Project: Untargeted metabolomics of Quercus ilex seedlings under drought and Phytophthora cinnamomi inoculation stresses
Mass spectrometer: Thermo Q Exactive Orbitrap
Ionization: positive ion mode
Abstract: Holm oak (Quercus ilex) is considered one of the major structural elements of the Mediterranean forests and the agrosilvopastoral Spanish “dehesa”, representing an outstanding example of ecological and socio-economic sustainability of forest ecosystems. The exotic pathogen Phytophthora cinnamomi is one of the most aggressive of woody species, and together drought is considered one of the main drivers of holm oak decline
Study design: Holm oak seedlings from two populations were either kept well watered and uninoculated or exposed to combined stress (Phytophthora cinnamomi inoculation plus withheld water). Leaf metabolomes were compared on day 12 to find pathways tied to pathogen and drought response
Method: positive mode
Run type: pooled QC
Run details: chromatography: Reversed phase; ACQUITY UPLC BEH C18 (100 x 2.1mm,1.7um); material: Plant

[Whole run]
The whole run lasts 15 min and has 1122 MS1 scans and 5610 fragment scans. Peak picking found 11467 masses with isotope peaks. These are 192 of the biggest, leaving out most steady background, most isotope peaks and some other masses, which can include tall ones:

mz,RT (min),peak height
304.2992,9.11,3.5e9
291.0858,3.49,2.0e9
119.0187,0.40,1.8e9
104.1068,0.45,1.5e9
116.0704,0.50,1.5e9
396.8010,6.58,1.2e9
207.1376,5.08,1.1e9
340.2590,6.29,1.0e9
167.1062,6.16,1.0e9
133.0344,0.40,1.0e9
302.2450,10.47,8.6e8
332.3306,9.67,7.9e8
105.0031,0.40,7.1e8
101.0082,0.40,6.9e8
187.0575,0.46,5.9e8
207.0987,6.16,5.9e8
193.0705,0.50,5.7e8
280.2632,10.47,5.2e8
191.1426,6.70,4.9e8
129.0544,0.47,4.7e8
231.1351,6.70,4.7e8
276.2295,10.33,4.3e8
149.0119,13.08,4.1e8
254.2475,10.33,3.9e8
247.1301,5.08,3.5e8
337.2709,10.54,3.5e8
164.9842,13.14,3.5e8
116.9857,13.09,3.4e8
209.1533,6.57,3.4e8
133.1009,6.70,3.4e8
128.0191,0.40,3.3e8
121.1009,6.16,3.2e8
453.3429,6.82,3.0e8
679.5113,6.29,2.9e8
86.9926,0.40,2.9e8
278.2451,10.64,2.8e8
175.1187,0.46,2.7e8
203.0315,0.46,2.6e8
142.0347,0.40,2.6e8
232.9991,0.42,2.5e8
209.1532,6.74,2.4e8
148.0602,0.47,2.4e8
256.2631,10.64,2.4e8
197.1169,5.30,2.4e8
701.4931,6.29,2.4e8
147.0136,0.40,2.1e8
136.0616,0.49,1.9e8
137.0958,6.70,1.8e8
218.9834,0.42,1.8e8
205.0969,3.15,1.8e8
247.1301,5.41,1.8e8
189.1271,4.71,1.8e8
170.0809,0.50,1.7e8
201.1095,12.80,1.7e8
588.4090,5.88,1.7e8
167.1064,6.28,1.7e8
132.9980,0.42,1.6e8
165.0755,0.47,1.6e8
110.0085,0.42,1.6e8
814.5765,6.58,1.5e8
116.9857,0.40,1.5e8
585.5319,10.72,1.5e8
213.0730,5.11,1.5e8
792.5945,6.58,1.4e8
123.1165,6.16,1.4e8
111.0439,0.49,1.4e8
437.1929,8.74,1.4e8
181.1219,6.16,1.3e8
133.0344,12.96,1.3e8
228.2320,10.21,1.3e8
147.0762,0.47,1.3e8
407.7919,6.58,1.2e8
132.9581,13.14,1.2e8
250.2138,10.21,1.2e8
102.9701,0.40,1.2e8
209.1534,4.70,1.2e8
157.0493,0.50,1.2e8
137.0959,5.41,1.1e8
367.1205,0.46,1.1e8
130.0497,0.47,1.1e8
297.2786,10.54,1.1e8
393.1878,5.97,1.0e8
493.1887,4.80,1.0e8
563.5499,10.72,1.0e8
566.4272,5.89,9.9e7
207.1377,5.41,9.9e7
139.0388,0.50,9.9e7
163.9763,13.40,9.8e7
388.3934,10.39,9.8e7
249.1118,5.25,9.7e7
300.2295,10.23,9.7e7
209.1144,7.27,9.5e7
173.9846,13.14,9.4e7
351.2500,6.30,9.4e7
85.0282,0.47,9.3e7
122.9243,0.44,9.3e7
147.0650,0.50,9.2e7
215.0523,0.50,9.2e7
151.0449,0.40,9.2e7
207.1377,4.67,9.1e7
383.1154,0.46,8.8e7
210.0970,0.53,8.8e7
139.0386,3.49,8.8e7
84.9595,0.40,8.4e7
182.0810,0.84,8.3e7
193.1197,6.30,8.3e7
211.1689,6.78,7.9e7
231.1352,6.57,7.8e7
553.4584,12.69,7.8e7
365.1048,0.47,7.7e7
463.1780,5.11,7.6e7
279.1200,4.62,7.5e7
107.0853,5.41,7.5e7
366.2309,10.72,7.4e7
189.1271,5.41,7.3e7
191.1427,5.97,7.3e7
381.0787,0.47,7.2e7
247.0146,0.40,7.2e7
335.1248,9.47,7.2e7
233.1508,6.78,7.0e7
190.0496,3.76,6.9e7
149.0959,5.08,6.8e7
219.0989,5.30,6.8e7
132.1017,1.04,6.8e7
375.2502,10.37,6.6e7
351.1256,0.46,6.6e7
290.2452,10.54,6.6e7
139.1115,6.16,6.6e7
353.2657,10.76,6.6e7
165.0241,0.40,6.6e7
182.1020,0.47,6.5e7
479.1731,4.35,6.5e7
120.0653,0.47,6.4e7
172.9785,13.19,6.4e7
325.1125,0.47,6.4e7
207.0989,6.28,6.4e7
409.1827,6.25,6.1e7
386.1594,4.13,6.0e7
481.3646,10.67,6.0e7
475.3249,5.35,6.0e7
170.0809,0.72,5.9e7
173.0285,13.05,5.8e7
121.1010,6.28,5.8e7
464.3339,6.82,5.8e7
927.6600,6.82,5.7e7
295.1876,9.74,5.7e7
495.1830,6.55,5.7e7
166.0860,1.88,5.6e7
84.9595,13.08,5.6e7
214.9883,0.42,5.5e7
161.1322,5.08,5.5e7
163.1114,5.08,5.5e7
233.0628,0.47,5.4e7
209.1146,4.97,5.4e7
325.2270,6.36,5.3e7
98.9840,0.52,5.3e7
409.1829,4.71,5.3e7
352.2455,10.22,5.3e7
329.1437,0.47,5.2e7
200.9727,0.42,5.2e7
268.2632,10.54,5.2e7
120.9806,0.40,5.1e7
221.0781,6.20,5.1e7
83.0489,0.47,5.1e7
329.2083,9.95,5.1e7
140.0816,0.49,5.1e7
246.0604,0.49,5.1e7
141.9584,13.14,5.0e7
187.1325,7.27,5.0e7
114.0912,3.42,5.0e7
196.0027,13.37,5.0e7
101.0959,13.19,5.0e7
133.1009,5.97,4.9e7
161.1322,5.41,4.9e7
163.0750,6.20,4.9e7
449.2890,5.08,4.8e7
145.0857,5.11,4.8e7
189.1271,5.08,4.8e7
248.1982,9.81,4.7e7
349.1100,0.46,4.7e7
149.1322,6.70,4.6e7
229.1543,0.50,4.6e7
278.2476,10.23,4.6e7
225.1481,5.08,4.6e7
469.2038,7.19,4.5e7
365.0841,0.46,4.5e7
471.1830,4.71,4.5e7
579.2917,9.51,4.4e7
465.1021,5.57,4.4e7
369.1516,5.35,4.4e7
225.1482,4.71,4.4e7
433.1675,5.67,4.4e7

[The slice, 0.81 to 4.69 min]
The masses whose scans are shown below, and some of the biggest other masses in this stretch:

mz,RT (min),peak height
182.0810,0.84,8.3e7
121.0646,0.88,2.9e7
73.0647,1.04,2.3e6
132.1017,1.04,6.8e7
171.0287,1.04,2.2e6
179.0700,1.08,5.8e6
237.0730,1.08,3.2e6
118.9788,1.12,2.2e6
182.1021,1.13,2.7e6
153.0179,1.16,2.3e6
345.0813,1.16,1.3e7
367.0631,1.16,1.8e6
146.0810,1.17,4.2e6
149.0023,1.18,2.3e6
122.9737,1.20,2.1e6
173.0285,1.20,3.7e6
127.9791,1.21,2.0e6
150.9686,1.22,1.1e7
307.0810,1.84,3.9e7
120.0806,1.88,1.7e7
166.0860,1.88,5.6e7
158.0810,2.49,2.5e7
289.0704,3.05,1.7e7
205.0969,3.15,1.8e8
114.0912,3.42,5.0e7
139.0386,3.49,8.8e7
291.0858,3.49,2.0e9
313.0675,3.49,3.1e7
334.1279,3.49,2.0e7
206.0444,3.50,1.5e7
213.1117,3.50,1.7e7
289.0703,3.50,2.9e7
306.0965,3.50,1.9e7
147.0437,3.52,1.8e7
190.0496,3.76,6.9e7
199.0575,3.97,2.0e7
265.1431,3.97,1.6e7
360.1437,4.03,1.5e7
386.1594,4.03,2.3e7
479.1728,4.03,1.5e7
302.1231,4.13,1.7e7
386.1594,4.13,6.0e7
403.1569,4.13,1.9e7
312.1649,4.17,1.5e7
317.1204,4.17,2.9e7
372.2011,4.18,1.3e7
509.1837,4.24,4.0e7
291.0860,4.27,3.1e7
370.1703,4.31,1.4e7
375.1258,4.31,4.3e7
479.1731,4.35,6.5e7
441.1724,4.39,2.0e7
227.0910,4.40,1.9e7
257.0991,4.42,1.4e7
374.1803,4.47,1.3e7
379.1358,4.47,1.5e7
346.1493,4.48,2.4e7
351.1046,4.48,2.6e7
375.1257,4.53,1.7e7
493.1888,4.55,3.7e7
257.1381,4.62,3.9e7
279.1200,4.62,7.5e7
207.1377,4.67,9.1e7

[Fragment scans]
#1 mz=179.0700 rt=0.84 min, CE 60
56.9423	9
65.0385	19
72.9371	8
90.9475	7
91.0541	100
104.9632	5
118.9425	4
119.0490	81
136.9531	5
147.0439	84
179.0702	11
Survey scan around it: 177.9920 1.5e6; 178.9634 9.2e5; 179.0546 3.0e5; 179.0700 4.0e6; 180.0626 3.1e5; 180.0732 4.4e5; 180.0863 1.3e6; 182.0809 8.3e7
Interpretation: Tentatively Methyl 4-hydroxycinnamate, COC(=O)C=Cc1ccc(O)cc1 (C10H10O3, [M+H]+). Confidence 0.51.
Annotated peaks:
  65.0385: C5H5+
  91.0541: C7H7+
  119.0490: C8H7O+
  147.0439: C9H7O2+
  179.0702: C10H11O3+ precursor
Chance of each structure for C10H10O3 [M+H]+:
  Methyl 4-hydroxycinnamate, COC(=O)C=Cc1ccc(O)cc1 (0.51)
  other (0.49)

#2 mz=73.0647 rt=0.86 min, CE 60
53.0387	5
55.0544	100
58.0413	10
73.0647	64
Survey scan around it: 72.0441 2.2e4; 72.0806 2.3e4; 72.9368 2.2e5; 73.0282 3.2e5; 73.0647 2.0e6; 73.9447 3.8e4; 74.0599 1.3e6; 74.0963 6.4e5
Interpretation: C4H9O+; most likely C4H8O as [M+H]+. No structure assigned. Confidence 0.95. Likely class: Organooxygen compounds.
Annotated peaks:
  55.0544: C4H7+
  73.0647: C4H9O+ precursor
Chance of each structure for C4H8O [M+H]+:
  Butanone, CCC(C)=O (0.30)
  2-methylpropanal, CC(C)C=O (0.11)
  other (0.59)

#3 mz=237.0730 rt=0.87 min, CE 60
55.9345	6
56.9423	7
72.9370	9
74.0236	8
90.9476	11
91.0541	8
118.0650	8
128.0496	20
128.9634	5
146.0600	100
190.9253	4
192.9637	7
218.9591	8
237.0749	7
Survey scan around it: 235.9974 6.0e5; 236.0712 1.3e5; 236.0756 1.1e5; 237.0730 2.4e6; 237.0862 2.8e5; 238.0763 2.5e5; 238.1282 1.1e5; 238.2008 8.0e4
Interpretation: By mass alone: 128.0496 C9H6N+, 118.0650 C8H8N+, 91.0541 C7H7+, 74.0236 C2H4NO2+. No formula scored well. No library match.

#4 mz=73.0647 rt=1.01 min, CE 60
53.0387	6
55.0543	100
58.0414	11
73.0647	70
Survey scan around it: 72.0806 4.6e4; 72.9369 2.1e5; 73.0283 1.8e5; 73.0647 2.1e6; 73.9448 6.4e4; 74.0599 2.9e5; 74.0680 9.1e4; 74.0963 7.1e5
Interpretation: C4H9O+; most likely C4H8O as [M+H]+. No structure assigned. Confidence 0.95. Likely class: Organooxygen compounds.
Annotated peaks:
  55.0543: C4H7+
  73.0647: C4H9O+ precursor
Chance of each structure for C4H8O [M+H]+:
  Butanone, CCC(C)=O (0.30)
  2-methylpropanal, CC(C)C=O (0.11)
  other (0.59)

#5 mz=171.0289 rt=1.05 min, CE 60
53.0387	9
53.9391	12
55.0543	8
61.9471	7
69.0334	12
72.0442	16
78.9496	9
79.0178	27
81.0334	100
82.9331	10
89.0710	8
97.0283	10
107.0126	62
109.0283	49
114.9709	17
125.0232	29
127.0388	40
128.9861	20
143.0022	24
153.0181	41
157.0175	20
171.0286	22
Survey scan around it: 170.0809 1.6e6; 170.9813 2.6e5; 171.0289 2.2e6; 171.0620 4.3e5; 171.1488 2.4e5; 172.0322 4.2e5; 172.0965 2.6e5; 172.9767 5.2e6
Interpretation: [M+H]+ of C7H6O5; probably Gallic acid, O=C(O)c1cc(O)c(O)c(O)c1 or a near isomer. Confidence 0.83. Likely class: Benzene and substituted derivatives.
Annotated peaks:
  53.0387: C4H5+
  55.0543: C4H7+
  69.0334: C4H5O+
  79.0178: C5H3O+
  81.0334: C5H5O+
  97.0283: C5H5O2+
  109.0283: C6H5O2+
  125.0232: C6H5O3+
  127.0388: C6H7O3+
  153.0181: C7H5O4+
  171.0286: C7H7O5+ precursor
Chance of each structure for C7H6O5 [M+H]+:
  Gallic acid, O=C(O)c1cc(O)c(O)c(O)c1 (0.47)
  other (0.53)

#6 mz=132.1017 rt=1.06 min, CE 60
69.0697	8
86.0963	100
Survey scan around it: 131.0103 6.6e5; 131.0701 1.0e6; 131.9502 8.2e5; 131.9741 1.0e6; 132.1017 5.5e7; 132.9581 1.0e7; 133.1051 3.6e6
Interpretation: C6H14NO2+; most likely C6H13NO2 as [M+H]+. No structure assigned. Confidence 0.83. Likely class: Carboxylic acids and derivatives.
Annotated peaks:
  69.0697: C5H9+
  86.0963: C5H12N+

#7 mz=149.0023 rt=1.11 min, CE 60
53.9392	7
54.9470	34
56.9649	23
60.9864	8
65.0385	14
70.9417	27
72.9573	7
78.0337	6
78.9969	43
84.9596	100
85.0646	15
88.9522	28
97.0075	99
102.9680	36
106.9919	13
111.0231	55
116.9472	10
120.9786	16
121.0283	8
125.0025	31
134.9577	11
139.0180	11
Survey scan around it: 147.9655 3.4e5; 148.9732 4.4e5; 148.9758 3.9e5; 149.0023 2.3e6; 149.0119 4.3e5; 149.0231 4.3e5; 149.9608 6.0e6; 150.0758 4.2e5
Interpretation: Likely calcium adduct ion: CaC5H5N2O+. A better scan would help confirm this. Confidence 0.69. The spectrum may be mixed.

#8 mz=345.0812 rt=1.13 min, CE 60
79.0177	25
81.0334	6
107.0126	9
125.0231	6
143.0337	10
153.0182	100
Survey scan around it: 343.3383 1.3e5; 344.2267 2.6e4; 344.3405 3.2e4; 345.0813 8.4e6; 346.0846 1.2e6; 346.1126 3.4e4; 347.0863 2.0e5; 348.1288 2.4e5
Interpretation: [M+H]+ of C14H16O10, probably Theogallin, O=C(OC1CC(O)(C(=O)O)CC(O)C1O)c1cc(O)c(O)c(O)c1. Confidence 0.72. Likely class: Organooxygen compounds.
Annotated peaks:
  79.0177: C5H3O+
  81.0334: C5H5O+
  125.0231: C6H5O3+ (*c1cc(O)c(O)c(O)c1)
  143.0337: C6H7O4+
  153.0182: C7H5O4+ (*C(=O)c1cc(O)c(O)c(O)c1)
Chance of each structure for C14H16O10 [M+H]+:
  Theogallin, O=C(OC1CC(O)(C(=O)O)CC(O)C1O)c1cc(O)c(O)c(O)c1 (0.72)
  4-O-Galloylquinic acid, O=C(OC1C(O)CC(O)(C(=O)O)CC1O)c1cc(O)c(O)c(O)c1 (0.11)
  O=C(OC1(C(=O)O)CC(O)C(O)C(O)C1)c1cc(O)c(O)c(O)c1 (0.10)
  O=C(O)C1(O)CC(O)C(O)C(O)(C(=O)c2cc(O)c(O)c(O)c2)C1 (0.04)
  other (0.03)

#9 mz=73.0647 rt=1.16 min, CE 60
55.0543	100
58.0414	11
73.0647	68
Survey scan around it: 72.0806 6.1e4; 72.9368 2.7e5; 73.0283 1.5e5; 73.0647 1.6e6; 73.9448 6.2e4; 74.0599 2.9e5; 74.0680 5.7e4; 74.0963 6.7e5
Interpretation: C4H9O+; most likely C4H8O as [M+H]+. No structure assigned. Confidence 0.95. Likely class: Organooxygen compounds.
Annotated peaks:
  55.0543: C4H7+
  73.0647: C4H9O+ precursor
Chance of each structure for C4H8O [M+H]+:
  Butanone, CCC(C)=O (0.30)
  2-methylpropanal, CC(C)C=O (0.11)
  other (0.59)

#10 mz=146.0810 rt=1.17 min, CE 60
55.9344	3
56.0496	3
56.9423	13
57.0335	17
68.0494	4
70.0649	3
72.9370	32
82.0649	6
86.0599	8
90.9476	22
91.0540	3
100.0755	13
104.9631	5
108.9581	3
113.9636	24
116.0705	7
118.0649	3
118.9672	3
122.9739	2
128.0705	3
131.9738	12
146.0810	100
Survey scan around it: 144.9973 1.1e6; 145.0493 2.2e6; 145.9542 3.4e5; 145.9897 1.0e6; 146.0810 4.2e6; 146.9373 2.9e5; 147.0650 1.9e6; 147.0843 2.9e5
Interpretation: Ion formula probably C6H12NO3+.

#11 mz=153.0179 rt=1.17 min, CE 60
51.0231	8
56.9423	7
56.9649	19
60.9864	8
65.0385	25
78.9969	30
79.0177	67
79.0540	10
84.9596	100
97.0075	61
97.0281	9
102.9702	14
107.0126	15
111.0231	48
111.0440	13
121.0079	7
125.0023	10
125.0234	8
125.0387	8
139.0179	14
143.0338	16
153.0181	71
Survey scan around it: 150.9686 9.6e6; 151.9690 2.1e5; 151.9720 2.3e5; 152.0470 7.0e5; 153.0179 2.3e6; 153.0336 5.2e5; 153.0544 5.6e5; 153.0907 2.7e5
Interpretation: Composition C7H5O4+; not identified further. Some main peaks are unassigned, so the spectrum may be mixed. The spectrum may be mixed.

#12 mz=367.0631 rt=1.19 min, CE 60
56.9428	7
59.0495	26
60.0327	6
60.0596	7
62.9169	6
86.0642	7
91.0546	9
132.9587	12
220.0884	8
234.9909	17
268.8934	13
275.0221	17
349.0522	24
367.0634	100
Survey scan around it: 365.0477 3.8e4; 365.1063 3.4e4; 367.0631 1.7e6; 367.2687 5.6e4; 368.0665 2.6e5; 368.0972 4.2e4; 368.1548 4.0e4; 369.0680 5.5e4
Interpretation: Elutes with scan 8, and the two masses fit one molecule, C14H16O10, as [M+H]+ there and [M+Na]+ here. The ion is then C14H16NaO10+.

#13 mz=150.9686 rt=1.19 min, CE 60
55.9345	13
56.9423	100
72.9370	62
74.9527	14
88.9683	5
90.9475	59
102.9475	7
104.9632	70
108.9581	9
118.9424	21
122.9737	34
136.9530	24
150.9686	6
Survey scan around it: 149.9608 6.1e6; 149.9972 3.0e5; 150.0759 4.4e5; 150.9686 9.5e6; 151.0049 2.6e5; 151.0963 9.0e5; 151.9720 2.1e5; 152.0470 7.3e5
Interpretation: Reads as inorganic or metal-containing ion. Confidence 0.80.

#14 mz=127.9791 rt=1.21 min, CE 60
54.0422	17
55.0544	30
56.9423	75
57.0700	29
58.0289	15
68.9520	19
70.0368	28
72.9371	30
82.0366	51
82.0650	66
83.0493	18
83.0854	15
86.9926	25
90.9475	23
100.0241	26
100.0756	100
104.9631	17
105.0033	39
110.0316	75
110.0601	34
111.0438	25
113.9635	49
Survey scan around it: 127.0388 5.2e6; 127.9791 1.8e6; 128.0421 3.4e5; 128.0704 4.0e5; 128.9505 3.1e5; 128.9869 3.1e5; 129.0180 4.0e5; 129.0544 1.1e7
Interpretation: No formula scored well. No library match.

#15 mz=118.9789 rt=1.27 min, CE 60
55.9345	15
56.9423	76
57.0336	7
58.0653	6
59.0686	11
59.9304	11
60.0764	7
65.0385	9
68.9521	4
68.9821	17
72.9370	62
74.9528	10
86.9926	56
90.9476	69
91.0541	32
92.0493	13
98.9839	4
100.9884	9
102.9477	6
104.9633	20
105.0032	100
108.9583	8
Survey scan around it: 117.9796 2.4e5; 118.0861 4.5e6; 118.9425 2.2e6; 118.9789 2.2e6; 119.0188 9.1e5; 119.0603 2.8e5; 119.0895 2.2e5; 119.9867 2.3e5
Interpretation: Losses from the precursor: C2H4 to 90.9476, C2H6O to 72.9370. No formula scored well. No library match. The spectrum may be mixed.

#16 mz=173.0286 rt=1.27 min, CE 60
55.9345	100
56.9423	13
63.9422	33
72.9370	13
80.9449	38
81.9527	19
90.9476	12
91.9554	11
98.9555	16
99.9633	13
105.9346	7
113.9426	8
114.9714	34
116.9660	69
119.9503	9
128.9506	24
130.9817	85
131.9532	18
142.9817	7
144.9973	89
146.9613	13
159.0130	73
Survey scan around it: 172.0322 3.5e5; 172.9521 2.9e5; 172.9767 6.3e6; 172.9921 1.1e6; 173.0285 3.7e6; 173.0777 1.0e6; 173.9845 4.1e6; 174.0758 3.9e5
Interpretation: Reads as inorganic or metal-containing ion. Confidence 0.80. The spectrum may be mixed.

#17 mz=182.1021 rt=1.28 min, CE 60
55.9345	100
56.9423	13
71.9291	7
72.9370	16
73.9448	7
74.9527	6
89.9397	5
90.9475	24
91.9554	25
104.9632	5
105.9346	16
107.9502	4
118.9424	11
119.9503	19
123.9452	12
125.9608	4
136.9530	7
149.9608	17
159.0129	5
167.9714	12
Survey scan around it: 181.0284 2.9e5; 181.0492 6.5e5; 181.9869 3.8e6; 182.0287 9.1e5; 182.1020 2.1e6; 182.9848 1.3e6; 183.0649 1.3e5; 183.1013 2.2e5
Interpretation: Reads as inorganic or metal-containing ion. Confidence 0.80. The spectrum may be mixed.

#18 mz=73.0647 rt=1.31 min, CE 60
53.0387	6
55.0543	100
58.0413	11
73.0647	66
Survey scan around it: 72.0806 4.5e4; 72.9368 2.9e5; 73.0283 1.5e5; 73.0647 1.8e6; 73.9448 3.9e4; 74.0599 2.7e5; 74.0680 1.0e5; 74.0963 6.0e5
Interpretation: C4H9O+; most likely C4H8O as [M+H]+. No structure assigned. Confidence 0.95. Likely class: Organooxygen compounds.
Annotated peaks:
  55.0543: C4H7+
  73.0647: C4H9O+ precursor
Chance of each structure for C4H8O [M+H]+:
  Butanone, CCC(C)=O (0.30)
  2-methylpropanal, CC(C)C=O (0.11)
  other (0.59)

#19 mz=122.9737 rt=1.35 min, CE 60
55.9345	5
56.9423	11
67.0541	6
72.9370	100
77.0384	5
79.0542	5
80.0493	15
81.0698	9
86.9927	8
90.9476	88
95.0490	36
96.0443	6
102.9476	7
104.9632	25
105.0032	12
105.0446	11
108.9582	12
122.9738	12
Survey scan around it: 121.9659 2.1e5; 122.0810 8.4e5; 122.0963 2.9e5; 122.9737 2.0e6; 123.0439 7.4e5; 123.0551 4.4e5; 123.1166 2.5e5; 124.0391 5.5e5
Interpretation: Reads as inorganic or metal-containing ion. Confidence 0.80.

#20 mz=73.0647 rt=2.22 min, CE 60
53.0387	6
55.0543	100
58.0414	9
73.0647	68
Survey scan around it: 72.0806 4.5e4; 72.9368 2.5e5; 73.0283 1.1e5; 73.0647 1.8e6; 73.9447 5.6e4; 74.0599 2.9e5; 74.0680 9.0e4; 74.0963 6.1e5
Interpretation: C4H9O+; most likely C4H8O as [M+H]+. No structure assigned. Confidence 0.95. Likely class: Organooxygen compounds.
Annotated peaks:
  55.0543: C4H7+
  73.0647: C4H9O+ precursor
Chance of each structure for C4H8O [M+H]+:
  Butanone, CCC(C)=O (0.30)
  2-methylpropanal, CC(C)C=O (0.11)
  other (0.59)

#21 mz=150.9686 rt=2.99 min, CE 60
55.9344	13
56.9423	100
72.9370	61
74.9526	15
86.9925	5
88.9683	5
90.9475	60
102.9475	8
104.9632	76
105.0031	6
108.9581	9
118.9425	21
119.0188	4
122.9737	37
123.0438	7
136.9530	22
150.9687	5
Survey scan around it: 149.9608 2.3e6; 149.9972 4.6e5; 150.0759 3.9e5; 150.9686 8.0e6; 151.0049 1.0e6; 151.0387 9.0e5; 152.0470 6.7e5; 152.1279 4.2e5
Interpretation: Reads as inorganic or metal-containing ion. Confidence 0.80.

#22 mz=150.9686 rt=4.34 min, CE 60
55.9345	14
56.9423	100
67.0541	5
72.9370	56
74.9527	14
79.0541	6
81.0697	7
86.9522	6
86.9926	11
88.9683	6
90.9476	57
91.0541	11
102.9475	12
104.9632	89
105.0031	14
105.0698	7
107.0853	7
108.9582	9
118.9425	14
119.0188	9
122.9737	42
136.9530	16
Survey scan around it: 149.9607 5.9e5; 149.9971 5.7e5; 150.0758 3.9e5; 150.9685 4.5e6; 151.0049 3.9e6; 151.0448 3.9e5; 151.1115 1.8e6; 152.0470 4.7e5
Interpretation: Likely iron adduct ion: FeC2H7O4+. Confidence 0.97. The spectrum may be mixed.

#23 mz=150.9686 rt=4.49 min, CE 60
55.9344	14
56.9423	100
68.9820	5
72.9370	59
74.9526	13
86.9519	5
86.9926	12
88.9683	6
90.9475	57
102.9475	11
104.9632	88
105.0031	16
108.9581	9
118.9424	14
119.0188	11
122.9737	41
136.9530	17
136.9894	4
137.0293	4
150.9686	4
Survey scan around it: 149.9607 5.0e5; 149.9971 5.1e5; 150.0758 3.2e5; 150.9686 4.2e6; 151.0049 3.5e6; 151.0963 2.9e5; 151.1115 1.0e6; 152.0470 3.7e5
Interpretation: Likely iron adduct ion: FeC2H7O4+. Confidence 0.97. The spectrum may be mixed.

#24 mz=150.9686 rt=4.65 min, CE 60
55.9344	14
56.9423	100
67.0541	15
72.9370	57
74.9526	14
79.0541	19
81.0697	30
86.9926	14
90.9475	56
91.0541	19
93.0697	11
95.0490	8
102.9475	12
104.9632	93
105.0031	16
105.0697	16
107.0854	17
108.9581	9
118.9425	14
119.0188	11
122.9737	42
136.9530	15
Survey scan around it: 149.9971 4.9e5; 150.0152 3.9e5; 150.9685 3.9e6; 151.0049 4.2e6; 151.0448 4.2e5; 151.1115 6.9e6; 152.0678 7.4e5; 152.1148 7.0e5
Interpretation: Likely iron adduct ion: FeC2H7O4+. Confidence 0.97. The spectrum may be mixed.

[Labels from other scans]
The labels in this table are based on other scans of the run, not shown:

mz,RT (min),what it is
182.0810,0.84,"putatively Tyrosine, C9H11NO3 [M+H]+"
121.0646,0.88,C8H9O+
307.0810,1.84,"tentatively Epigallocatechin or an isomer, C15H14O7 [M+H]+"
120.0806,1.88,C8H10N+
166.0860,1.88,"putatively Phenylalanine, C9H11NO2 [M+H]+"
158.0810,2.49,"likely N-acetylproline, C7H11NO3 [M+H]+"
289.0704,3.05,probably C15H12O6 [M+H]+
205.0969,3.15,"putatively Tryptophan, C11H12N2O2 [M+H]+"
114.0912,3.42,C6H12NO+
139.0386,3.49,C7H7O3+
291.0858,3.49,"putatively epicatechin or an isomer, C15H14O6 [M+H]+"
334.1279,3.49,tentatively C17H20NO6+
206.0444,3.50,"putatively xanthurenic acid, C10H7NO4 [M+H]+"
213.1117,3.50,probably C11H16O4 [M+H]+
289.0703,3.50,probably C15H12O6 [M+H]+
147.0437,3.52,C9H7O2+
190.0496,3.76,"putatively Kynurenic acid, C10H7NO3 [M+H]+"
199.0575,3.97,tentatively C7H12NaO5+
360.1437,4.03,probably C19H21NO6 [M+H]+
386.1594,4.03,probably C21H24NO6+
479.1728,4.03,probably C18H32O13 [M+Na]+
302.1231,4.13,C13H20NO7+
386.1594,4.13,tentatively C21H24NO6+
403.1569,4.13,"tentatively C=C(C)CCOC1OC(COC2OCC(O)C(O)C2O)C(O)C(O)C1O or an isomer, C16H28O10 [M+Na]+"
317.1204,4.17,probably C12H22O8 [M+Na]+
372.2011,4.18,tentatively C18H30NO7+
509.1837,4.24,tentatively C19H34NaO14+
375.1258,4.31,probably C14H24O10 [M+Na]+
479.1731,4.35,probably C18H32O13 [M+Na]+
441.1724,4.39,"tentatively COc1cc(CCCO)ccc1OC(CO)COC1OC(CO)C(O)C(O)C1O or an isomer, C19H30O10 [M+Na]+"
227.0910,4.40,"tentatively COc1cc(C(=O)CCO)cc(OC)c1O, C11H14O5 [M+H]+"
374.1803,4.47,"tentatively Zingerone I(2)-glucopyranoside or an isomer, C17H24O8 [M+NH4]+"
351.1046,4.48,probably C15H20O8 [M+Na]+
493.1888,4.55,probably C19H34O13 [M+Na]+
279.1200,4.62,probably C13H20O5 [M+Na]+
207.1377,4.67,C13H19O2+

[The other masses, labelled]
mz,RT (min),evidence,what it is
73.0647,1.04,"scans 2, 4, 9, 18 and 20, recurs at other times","probably C4H8O [M+H]+ (perhaps background, or a peak's tail)"
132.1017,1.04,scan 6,probably C6H13NO2 [M+H]+
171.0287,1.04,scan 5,"likely Gallic acid or an isomer, C7H6O5 [M+H]+"
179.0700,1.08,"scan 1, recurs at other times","tentatively Methyl 4-hydroxycinnamate, C10H10O3 [M+H]+ (perhaps background, or a peak's tail)"
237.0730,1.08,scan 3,not assigned
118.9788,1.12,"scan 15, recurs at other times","not assigned (perhaps background, or a peak's tail)"
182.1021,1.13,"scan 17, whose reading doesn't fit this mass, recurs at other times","not assigned (perhaps background, or a peak's tail)"
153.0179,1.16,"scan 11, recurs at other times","probably C7H5O4+ (the spectrum may be mixed) (perhaps background, or a peak's tail)"
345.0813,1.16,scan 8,"likely Theogallin, C14H16O10 [M+H]+"
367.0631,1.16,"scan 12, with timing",probably [M+Na]+ of the molecule that gives 345.0813 (likely Theogallin)
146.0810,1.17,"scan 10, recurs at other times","tentatively C6H12NO3+ (perhaps background, or a peak's tail)"
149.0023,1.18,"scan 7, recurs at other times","probably a calcium adduct ion (perhaps background, or a peak's tail)"
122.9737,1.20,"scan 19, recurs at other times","probably an inorganic or metal-containing ion (perhaps background, or a peak's tail)"
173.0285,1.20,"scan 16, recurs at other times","probably an inorganic or metal-containing ion (perhaps background, or a peak's tail)"
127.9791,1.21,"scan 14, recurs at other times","not assigned (perhaps background, or a peak's tail)"
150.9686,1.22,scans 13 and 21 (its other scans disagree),probably an inorganic or metal-containing ion
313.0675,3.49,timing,probably [M+Na]+ of the molecule that gives 291.0858 (putatively epicatechin or an isomer)
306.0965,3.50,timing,probably [M+NH4]+ of the molecule that gives 289.0703 (C15H12O6)
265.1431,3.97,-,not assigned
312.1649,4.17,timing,probably [M+NH4]+ of the molecule that gives 317.1204 (C12H22O8)
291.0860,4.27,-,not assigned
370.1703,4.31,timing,probably [M+NH4]+ of the molecule that gives 375.1258 (C14H24O10)
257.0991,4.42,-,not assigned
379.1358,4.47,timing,probably [M+Na]+ of the molecule that gives 374.1803 (tentatively Zingerone I(2)-glucopyranoside or an isomer)
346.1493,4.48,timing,probably [M+NH4]+ of the molecule that gives 351.1046 (C15H20O8)
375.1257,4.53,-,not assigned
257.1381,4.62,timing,probably [M+H]+ of the molecule that gives 279.1200 (C13H20O5)

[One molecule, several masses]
- At 1.16 min, 2 masses probably come from one molecule, likely Theogallin (C14H16O10): 345.0813 [M+H]+ and 367.0631 [M+Na]+.
- At 3.49 min, 2 masses probably come from one molecule, putatively epicatechin or an isomer (C15H14O6): 291.0858 [M+H]+ and 313.0675 [M+Na]+.
- At 3.50 min, 2 masses probably come from one molecule, C15H12O6: 289.0703 [M+H]+ and 306.0965 [M+NH4]+.
- At 4.17 min, 2 masses probably come from one molecule, C12H22O8: 317.1204 [M+Na]+ and 312.1649 [M+NH4]+.
- At 4.31 min, 2 masses probably come from one molecule, C14H24O10: 375.1258 [M+Na]+ and 370.1703 [M+NH4]+.
- At 4.47 min, 2 masses probably come from one molecule, tentatively Zingerone I(2)-glucopyranoside or an isomer (C17H24O8): 374.1803 [M+NH4]+ and 379.1358 [M+Na]+.
- At 4.48 min, 2 masses probably come from one molecule, C15H20O8: 351.1046 [M+Na]+ and 346.1493 [M+NH4]+.
- At 4.62 min, 2 masses probably come from one molecule, C13H20O5: 279.1200 [M+Na]+ and 257.1381 [M+H]+.